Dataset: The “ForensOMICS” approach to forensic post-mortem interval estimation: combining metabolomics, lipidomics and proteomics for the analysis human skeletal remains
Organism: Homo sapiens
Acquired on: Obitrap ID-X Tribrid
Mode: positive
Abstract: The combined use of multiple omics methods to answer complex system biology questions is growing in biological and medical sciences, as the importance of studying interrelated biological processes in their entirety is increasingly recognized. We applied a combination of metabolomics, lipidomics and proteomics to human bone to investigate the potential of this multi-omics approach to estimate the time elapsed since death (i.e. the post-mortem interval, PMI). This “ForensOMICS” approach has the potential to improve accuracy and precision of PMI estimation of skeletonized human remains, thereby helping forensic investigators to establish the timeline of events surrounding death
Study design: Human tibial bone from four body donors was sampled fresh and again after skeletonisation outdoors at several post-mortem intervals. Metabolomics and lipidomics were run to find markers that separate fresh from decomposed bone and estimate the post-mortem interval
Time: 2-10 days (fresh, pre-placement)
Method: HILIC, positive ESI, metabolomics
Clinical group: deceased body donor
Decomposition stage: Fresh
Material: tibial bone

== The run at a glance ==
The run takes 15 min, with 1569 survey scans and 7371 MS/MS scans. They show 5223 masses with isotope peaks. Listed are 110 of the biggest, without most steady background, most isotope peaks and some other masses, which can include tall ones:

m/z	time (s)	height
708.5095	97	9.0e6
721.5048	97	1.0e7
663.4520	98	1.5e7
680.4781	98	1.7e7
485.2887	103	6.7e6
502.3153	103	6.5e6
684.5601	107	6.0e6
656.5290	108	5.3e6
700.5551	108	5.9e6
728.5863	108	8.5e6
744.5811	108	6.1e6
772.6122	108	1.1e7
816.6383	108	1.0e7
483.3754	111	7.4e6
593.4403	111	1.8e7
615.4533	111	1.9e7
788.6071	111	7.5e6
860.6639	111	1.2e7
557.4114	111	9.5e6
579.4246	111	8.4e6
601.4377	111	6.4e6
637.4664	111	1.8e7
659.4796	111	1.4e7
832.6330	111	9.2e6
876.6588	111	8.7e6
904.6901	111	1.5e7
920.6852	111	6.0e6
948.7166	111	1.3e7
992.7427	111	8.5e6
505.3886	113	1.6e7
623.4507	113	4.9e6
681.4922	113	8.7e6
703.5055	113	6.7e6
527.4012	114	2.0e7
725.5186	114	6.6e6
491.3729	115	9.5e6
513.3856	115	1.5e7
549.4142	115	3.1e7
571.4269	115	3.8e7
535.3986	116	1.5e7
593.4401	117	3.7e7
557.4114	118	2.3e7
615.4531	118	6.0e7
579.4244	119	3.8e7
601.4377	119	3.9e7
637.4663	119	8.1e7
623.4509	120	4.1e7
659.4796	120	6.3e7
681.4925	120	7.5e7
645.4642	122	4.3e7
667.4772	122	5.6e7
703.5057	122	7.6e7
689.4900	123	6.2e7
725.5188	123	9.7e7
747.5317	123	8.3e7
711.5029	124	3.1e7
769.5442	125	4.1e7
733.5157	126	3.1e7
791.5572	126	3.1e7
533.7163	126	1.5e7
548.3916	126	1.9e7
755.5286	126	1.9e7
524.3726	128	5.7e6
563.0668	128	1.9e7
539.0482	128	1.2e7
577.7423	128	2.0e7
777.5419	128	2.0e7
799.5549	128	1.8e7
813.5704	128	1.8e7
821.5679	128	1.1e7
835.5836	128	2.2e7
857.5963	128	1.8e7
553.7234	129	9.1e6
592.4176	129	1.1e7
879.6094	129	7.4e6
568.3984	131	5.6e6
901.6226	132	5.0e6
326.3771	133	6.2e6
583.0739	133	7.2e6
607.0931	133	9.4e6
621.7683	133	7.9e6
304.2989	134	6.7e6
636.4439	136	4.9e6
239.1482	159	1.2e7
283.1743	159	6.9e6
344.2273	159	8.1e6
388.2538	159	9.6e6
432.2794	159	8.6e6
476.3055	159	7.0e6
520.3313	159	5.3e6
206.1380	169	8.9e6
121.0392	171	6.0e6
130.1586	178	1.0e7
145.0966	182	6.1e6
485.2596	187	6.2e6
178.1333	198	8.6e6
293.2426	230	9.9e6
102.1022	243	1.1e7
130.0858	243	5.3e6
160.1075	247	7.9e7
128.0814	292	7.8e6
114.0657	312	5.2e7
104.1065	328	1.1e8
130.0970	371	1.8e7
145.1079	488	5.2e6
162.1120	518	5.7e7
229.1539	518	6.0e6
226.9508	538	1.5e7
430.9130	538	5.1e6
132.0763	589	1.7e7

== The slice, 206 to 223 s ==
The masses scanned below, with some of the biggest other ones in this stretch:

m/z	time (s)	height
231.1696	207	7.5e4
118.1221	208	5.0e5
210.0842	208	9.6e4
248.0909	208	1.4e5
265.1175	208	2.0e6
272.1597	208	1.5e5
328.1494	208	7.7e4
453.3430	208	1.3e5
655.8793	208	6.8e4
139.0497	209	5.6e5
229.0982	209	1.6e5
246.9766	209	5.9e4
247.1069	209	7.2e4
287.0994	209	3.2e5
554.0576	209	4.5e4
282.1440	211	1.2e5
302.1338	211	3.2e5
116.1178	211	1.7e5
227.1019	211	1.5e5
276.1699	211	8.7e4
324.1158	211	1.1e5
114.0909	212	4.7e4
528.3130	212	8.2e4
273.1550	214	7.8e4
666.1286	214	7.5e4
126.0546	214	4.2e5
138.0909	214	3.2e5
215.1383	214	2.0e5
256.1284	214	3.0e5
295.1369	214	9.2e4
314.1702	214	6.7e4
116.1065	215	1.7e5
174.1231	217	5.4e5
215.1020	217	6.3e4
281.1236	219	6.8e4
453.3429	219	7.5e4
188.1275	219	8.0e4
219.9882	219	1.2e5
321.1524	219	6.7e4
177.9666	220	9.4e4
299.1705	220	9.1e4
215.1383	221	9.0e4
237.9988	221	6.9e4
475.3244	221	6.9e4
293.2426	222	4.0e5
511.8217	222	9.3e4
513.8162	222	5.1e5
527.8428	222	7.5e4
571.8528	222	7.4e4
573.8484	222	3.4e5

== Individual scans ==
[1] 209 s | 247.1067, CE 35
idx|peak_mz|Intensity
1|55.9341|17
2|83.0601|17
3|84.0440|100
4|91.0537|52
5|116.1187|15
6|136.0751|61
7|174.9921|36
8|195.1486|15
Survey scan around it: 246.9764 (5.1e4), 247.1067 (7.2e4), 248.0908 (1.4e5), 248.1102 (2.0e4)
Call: [M+H]+ of C13H14N2O3; best candidate, uncertain: Antineoplaston A10, O=C1CCC(NC(=O)Cc2ccccc2)C(=O)N1. Confidence 0.63. Class: Carboxylic acids and derivatives.
Peak formulas, by exact mass:
- m/z 136.0751 C8H10NO+
- m/z 91.0537 C7H7+
- m/z 84.0440 C4H6NO+
- m/z 83.0601 C4H7N2+
Ranked candidates:
- 0.63 Antineoplaston A10, O=C1CCC(NC(=O)Cc2ccccc2)C(=O)N1 as [M+H]+
- 0.26 Phenylacetylglutamine, NC(=O)CCC(NC(=O)Cc1ccccc1)C(=O)O as [M+H-H2O]+
- 0.04 O=C1CCC(NC(=O)C2=CCC=CC=C2)C(=O)N1 as [M+H]+
- 0.07 something else

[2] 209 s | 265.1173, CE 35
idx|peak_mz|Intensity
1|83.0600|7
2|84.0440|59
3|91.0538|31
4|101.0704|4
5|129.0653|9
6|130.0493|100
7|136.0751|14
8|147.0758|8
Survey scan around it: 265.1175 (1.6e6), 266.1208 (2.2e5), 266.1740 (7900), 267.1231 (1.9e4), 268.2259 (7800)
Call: C13H16N2O4, seen as [M+H]+. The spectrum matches Phenylacetylglutamine, N=C(O)CCC(N=C(O)Cc1ccccc1)C(=O)O (MSI level 2). Belongs to Organic acids and derivatives / Carboxylic acids and derivatives.
Peak formulas, by exact mass:
- m/z 147.0758 C5H11N2O3+
- m/z 136.0751 C8H10NO+ (*N=C(O)Cc1ccccc1)
- m/z 130.0493 C5H8NO3+ (*C(CCC(=N)O)C(=O)O)
- m/z 129.0653 C5H9N2O2+
- m/z 101.0704 C4H9N2O+
- m/z 91.0538 C7H7+ benzyl/tropylium
- m/z 84.0440 C4H6NO+
- m/z 83.0600 C4H7N2+

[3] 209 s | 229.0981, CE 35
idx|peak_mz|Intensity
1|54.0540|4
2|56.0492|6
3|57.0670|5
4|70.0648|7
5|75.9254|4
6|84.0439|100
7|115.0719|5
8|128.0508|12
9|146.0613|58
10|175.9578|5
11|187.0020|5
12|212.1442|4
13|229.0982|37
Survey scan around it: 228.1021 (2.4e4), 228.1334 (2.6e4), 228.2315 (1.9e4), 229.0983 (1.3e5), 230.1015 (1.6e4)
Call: Ion formula probably C10H15N2O4+. The selected precursor is its M+2 isotope peak. Confidence 0.50.

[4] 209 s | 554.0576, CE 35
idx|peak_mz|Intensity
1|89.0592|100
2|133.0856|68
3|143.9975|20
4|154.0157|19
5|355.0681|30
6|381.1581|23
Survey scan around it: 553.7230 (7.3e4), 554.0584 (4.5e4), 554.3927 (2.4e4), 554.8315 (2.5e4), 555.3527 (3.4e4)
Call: No confident formula. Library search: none. The spectrum may be mixed.

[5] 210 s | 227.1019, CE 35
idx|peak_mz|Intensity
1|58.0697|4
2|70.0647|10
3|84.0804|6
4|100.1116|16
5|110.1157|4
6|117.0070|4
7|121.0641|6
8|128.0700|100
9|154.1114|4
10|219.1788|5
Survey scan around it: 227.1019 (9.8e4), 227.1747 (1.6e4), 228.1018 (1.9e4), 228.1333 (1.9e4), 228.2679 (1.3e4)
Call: Ion C10H15N2O4+, likely [M+H]+ of C10H14N2O4; structure open. Confidence 0.74. Class: Carboxylic acids and derivatives.
Peak formulas, by exact mass:
- m/z 128.0700 C6H10NO2+ loss of C4H5NO2
- m/z 121.0641 C8H9O+
- m/z 84.0804 C5H10N+
- m/z 70.0647 C4H8N+

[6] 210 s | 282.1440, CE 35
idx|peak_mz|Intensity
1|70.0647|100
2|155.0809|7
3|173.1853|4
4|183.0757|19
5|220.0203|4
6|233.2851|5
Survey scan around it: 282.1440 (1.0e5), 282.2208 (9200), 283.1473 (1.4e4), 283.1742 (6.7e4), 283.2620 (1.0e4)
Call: Ion formula probably C13H20N3O4+. Confidence 0.78.
Peak formulas, by exact mass:
- m/z 183.0757 C8H11N2O3+ loss of C5H9NO
- m/z 155.0809 C7H11N2O2+
- m/z 70.0647 C4H8N+

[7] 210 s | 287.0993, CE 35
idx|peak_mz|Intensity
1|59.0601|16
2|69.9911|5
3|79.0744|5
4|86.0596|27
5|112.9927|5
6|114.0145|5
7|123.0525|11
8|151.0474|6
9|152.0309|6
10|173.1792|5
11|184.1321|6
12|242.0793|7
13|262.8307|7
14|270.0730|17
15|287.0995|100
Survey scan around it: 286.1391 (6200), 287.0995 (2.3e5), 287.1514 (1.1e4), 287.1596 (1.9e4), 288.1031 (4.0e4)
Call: Elutes with scan 2, and the two masses fit one molecule, C13H16N2O4, as [M+H]+ there and [M+Na]+ here. Likely Phenylacetylglutamine, NC(=O)CCC(NC(=O)Cc1ccccc1)C(=O)O (C13H16N2O4, [M+Na]+). Confidence 0.84. Class: Carboxylic acids and derivatives.
Peak formulas, by exact mass:
- m/z 287.0995 C13H16N2NaO4+ precursor
- m/z 270.0730 C13H13NNaO4+ loss of NH3
- m/z 152.0309 C5H7NNaO3+
- m/z 151.0474 C5H8N2NaO2+
- m/z 123.0525 C4H8N2NaO+
- m/z 86.0596 C4H8NO+
- m/z 69.9911 C2NO2+
- m/z 59.0601 C2H7N2+
Ranked candidates for C13H16N2O4 [M+Na]+:
- 0.84 Phenylacetylglutamine, NC(=O)CCC(NC(=O)Cc1ccccc1)C(=O)O
- 0.16 something else

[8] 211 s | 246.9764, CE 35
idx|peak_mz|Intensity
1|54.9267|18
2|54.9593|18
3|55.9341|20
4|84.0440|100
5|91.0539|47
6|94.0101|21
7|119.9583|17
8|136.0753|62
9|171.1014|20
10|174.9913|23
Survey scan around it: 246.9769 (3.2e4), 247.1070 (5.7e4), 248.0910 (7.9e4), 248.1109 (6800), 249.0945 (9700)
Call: No confident formula. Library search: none. The spectrum may be mixed.

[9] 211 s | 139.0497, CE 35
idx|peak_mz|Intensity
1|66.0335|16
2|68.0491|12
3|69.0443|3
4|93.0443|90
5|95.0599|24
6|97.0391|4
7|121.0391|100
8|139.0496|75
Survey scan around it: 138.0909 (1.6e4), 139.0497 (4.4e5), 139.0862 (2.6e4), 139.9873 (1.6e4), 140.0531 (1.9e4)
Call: Level 2: Urocanic acid | C6H6N2O2 | [M+H]+ | C(=Cc1cnc[nH]1)C(=O)O. (Organoheterocyclic compounds / Azoles).
Peak formulas, by exact mass:
- m/z 139.0496 C6H7N2O2+ precursor
- m/z 121.0391 C6H5N2O+ loss of H2O
- m/z 97.0391 C4H5N2O+ loss of C2H2O
- m/z 95.0599 C5H7N2+ loss of CO2
- m/z 93.0443 C5H5N2+ loss of CH2O2
- m/z 69.0443 C3H5N2+ loss of C3H2O2
- m/z 68.0491 C4H6N+ loss of C2HNO2
- m/z 66.0335 C4H4N+ loss of C2H3NO2

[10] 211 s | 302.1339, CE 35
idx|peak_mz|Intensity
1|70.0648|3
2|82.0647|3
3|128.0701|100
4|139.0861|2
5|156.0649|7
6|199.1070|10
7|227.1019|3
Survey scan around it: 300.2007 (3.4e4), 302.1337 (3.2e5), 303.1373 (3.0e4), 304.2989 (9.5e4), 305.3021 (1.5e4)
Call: Ion C12H20N3O6+, likely [M+H]+ of C12H19N3O6; structure open. Confidence 0.99.
Peak formulas, by exact mass:
- m/z 199.1070 C9H15N2O3+
- m/z 156.0649 C7H10NO3+
- m/z 128.0701 C6H10NO2+
Ranked candidates for C12H19N3O6 [M+H]+:
- 0.21 COC(=O)N1CCCC1C(=O)NC(C)C(=O)NCC(=O)O (in silico)
- 0.79 something else

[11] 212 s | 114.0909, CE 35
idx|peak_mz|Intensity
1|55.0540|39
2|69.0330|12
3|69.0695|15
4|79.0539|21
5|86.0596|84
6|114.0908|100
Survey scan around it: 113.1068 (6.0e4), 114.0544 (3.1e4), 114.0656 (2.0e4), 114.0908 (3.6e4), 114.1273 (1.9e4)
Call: Ion C6H12NO+, likely [M+H]+ of C6H11NO; structure open. Confidence 0.91.
Peak formulas, by exact mass:
- m/z 114.0908 C6H12NO+ precursor
- m/z 86.0596 C4H8NO+ loss of C2H4
- m/z 79.0539 C6H7+ loss of H2O + NH3
- m/z 69.0695 C5H9+ loss of CH3NO
- m/z 69.0330 C4H5O+ loss of C2H7N
- m/z 55.0540 C4H7+ loss of C2H5NO
Ranked candidates for C6H11NO [M+H]+:
- 0.39 Caprolactam, OC1=NCCCCC1
- 0.61 something else

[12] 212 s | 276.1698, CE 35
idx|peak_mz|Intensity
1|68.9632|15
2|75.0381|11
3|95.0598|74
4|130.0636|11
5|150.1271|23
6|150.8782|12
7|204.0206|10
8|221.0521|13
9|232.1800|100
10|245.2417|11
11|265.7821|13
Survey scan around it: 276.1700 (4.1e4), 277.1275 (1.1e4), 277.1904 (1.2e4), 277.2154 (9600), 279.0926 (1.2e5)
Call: Ion formula probably C15H22N3O2+. Confidence 0.74.
Peak formulas, by exact mass:
- m/z 232.1800 C14H22N3+ loss of CO2
- m/z 150.1271 C10H16N+
- m/z 130.0636 C9H8N+
- m/z 95.0598 C5H7N2+

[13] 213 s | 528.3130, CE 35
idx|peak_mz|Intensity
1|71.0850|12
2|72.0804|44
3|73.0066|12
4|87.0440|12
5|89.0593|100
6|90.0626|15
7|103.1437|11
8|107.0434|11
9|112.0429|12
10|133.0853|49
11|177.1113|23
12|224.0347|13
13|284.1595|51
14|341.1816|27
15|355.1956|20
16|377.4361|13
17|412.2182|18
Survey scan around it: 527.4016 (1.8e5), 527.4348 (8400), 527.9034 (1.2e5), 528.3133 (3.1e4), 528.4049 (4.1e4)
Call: No confident formula. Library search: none. The spectrum may be mixed.

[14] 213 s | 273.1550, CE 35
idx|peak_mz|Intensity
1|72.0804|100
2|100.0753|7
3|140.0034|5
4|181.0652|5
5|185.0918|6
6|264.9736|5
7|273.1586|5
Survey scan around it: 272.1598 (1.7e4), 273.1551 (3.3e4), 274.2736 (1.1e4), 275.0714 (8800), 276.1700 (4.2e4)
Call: Ion C11H21N4O4+, likely [M+H]+ of C11H20N4O4; structure open. Confidence 0.79.
Peak formulas, by exact mass:
- m/z 185.0918 C8H13N2O3+ loss of C3H8N2O
- m/z 100.0753 C5H10NO+
- m/z 72.0804 C4H10N+
Ranked candidates for C11H20N4O4 [M+H]+:
- 0.13 CC(NC(=O)C(NC=O)C(C)C)C(=O)NCC(N)=O (in silico)
- 0.87 something else

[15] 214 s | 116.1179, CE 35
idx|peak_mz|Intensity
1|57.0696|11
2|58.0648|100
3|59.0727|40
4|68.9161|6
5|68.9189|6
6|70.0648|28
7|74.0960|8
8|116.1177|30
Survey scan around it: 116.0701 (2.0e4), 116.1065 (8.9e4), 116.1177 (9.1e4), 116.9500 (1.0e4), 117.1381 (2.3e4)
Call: Ion formula C5H14N3+; adduct and structure open. Confidence 0.99.
Peak formulas, by exact mass:
- m/z 116.1177 C5H14N3+ precursor
- m/z 74.0960 C4H12N+ loss of CH2N2
- m/z 70.0648 C4H8N+ loss of CH6N2
- m/z 58.0648 C3H8N+ loss of C2H6N2
- m/z 57.0696 C4H9+ loss of CH5N3

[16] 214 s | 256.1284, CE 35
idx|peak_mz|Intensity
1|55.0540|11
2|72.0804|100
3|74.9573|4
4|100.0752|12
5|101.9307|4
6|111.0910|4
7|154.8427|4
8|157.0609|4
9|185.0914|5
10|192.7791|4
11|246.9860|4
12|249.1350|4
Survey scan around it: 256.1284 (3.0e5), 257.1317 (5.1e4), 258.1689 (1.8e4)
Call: Ion formula C11H18N3O4+; adduct and structure open. Confidence 0.99. Class: Carboxylic acids and derivatives.
Peak formulas, by exact mass:
- m/z 185.0914 C8H13N2O3+ loss of C3H5NO
- m/z 157.0609 C6H9N2O3+ loss of C5H9NO
- m/z 100.0752 C5H10NO+
- m/z 72.0804 C4H10N+
- m/z 55.0540 C4H7+

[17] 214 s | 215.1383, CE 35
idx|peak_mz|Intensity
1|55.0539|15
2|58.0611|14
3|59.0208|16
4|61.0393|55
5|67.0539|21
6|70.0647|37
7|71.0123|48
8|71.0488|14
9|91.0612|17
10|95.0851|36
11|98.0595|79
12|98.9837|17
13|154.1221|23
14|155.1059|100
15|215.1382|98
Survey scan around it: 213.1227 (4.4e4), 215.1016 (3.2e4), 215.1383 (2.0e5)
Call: Ion C10H19N2O3+, likely [M+H]+ of C10H18N2O3; structure open. Confidence 0.95.
Peak formulas, by exact mass:
- m/z 215.1382 C10H19N2O3+ precursor
- m/z 155.1059 C9H15O2+ loss of CH4N2O
- m/z 154.1221 C9H16NO+ loss of CH3NO2
- m/z 98.0595 C5H8NO+
- m/z 95.0851 C7H11+
- m/z 71.0488 C4H7O+
- m/z 71.0123 C3H3O2+
- m/z 70.0647 C4H8N+
- m/z 67.0539 C5H7+
- m/z 55.0539 C4H7+
Ranked candidates for C10H18N2O3 [M+H]+:
- 0.35 Dethiobiotin, CC1NC(=O)NC1CCCCCC(=O)O
- 0.05 COC(=O)CC1NC(=O)NC1CC(C)C
- 0.04 CCCCCCC(=O)CC(=O)NC(N)=O (in silico)
- 0.56 something else

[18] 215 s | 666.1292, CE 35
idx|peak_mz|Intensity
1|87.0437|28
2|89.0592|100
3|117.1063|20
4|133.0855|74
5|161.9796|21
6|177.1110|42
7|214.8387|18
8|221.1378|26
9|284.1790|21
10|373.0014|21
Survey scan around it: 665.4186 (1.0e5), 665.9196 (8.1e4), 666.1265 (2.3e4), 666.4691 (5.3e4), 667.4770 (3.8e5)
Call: No confident formula. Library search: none. The spectrum may be mixed.

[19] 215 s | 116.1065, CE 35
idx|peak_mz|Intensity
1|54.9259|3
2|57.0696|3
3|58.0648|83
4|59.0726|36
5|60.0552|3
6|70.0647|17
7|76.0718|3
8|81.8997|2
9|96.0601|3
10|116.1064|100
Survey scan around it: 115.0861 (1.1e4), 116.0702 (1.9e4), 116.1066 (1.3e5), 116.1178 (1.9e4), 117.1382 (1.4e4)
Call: Ion formula C6H14NO+; adduct and structure open. Confidence 1.00.
Peak formulas, by exact mass:
- m/z 116.1064 C6H14NO+ precursor
- m/z 70.0647 C4H8N+ loss of C2H6O
- m/z 58.0648 C3H8N+ loss of C3H6O
Ranked candidates for C6H14NO [M]+:
- 0.36 Acetonyltrimethylammonium, CC(=O)C[N+](C)(C)C
- 0.04 2-methoxyethenyl(trimethyl)azanium, COC=C[N+](C)(C)C
- 0.03 trimethyl(prop-2-enoxy)azanium, C=CCO[N+](C)(C)C
- 0.57 something else

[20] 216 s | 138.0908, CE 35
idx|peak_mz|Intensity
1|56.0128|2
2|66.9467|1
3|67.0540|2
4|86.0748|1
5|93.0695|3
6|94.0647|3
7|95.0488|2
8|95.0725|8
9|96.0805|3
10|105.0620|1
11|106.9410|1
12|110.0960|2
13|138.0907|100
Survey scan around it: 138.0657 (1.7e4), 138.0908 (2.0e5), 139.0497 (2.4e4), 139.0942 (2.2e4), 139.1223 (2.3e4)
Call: Ion formula C8H12NO+; adduct and structure open. Confidence 0.99.
Peak formulas, by exact mass:
- m/z 138.0907 C8H12NO+ precursor
- m/z 110.0960 C7H12N+ loss of CO
- m/z 96.0805 C6H10N+ loss of C2H2O
- m/z 95.0488 C6H7O+ loss of C2H5N
- m/z 94.0647 C6H8N+ loss of C2H4O
- m/z 93.0695 C7H9+ loss of CH3NO
- m/z 67.0540 C5H7+ loss of C3H5NO
- m/z 56.0128 C2H2NO+ loss of C6H10
Ranked candidates for C8H11NO [M+H]+:
- 0.06 2-(2,5-dimethylpyrrol-1-yl)acetaldehyde, Cc1ccc(C)n1CC=O
- 0.04 2-(4-aminophenyl)ethanol, Nc1ccc(CCO)cc1
- 0.90 something else

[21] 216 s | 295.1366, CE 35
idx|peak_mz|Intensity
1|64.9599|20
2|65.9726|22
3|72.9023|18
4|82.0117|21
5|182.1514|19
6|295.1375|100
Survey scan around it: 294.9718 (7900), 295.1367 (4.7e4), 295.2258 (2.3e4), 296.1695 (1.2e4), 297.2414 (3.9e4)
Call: Elutes with scan 14, and the two masses fit one molecule, C11H20N4O4, as [M+H]+ there and [M+Na]+ here. So this ion is probably C11H20N4NaO4+.

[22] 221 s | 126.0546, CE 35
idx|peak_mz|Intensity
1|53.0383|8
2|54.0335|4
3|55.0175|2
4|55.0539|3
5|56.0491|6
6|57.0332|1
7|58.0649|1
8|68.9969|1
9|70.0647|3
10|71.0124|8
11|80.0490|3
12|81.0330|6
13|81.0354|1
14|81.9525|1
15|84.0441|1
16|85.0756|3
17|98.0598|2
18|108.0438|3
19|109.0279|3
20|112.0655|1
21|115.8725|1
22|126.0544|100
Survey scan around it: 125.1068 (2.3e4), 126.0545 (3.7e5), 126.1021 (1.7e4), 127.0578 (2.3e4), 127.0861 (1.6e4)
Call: Ion formula C6H8NO2+; adduct and structure open. May be an in-source fragment. Confidence 1.00.
Peak formulas, by exact mass:
- m/z 126.0544 C6H8NO2+ precursor
- m/z 109.0279 C6H5O2+ loss of NH3
- m/z 108.0438 C6H6NO+ loss of H2O
- m/z 98.0598 C5H8NO+ loss of CO
- m/z 84.0441 C4H6NO+ loss of C2H2O
- m/z 81.0330 C5H5O+ loss of CH3NO
- m/z 80.0490 C5H6N+ loss of CH2O2
- m/z 71.0124 C3H3O2+ loss of C3H5N
- m/z 70.0647 C4H8N+ loss of C2O2
- m/z 68.9969 C3HO2+ loss of C3H7N
- m/z 57.0332 C3H5O+ loss of C3H3NO
- m/z 56.0491 C3H6N+ loss of C3H2O2
- m/z 55.0539 C4H7+ loss of C2HNO2
- m/z 55.0175 C3H3O+ loss of C3H5NO
- m/z 54.0335 C3H4N+ loss of C3H4O2
- m/z 53.0383 C4H5+ loss of C2H3NO2

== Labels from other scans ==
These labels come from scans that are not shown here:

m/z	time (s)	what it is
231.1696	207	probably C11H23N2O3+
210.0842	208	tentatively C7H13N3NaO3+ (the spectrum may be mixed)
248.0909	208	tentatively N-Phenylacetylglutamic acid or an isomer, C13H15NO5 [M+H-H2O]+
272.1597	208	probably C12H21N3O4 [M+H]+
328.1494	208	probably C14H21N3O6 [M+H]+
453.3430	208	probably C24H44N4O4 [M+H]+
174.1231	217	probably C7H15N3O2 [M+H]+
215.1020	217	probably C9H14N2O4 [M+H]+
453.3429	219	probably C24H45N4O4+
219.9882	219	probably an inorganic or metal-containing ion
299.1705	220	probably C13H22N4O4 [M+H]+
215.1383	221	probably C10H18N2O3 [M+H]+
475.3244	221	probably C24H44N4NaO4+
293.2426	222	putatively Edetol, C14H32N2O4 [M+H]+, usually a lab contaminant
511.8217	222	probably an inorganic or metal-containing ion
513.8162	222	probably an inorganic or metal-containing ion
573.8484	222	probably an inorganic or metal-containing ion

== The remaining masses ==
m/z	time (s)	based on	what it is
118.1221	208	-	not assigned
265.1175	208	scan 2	putatively Phenylacetylglutamine, C13H16N2O4 [M+H]+
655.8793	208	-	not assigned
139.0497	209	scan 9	putatively Urocanic acid, C6H6N2O2 [M+H]+
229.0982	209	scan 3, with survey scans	probably an isotope peak of 227.1019
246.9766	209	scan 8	not assigned
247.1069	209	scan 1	tentatively Antineoplaston A10, C13H14N2O3 [M+H]+
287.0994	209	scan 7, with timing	probably [M+Na]+ of the molecule that gives 265.1175 (putatively Phenylacetylglutamine)
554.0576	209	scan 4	not assigned
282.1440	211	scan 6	tentatively C13H20N3O4+
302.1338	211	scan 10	probably C12H19N3O6 [M+H]+
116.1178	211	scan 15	C5H14N3+
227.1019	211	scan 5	probably C10H14N2O4 [M+H]+
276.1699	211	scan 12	tentatively C15H22N3O2+
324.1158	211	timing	probably [M+Na]+ of the molecule that gives 302.1338 (C12H19N3O6)
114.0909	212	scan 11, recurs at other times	probably C6H11NO [M+H]+ (perhaps background, or a peak's tail)
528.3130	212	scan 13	not assigned
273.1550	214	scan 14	probably C11H20N4O4 [M+H]+
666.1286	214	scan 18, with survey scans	probably an isotope peak of 665.7938
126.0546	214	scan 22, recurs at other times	C6H8NO2+ (perhaps background, or a peak's tail)
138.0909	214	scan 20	C8H12NO+
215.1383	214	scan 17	probably C10H18N2O3 [M+H]+
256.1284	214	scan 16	C11H18N3O4+
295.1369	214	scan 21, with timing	probably [M+Na]+ of the molecule that gives 273.1550 (C11H20N4O4)
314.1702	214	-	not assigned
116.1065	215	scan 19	C6H14NO+
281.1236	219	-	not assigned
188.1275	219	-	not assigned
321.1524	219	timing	probably [M+Na]+ of the molecule that gives 299.1705 (C13H22N4O4)
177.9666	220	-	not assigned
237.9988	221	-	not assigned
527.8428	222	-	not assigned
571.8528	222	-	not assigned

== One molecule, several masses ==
- At 208 s, 2 masses probably come from one molecule, putatively Phenylacetylglutamine (C13H16N2O4): 265.1175 [M+H]+ and 287.0994 [M+Na]+.
- At 211 s, 2 masses probably come from one molecule, C12H19N3O6: 302.1338 [M+H]+ and 324.1158 [M+Na]+.
- At 214 s, 2 masses probably come from one molecule, C11H20N4O4: 273.1550 [M+H]+ and 295.1369 [M+Na]+.
- At 220 s, 2 masses probably come from one molecule, C13H22N4O4: 299.1705 [M+H]+ and 321.1524 [M+Na]+.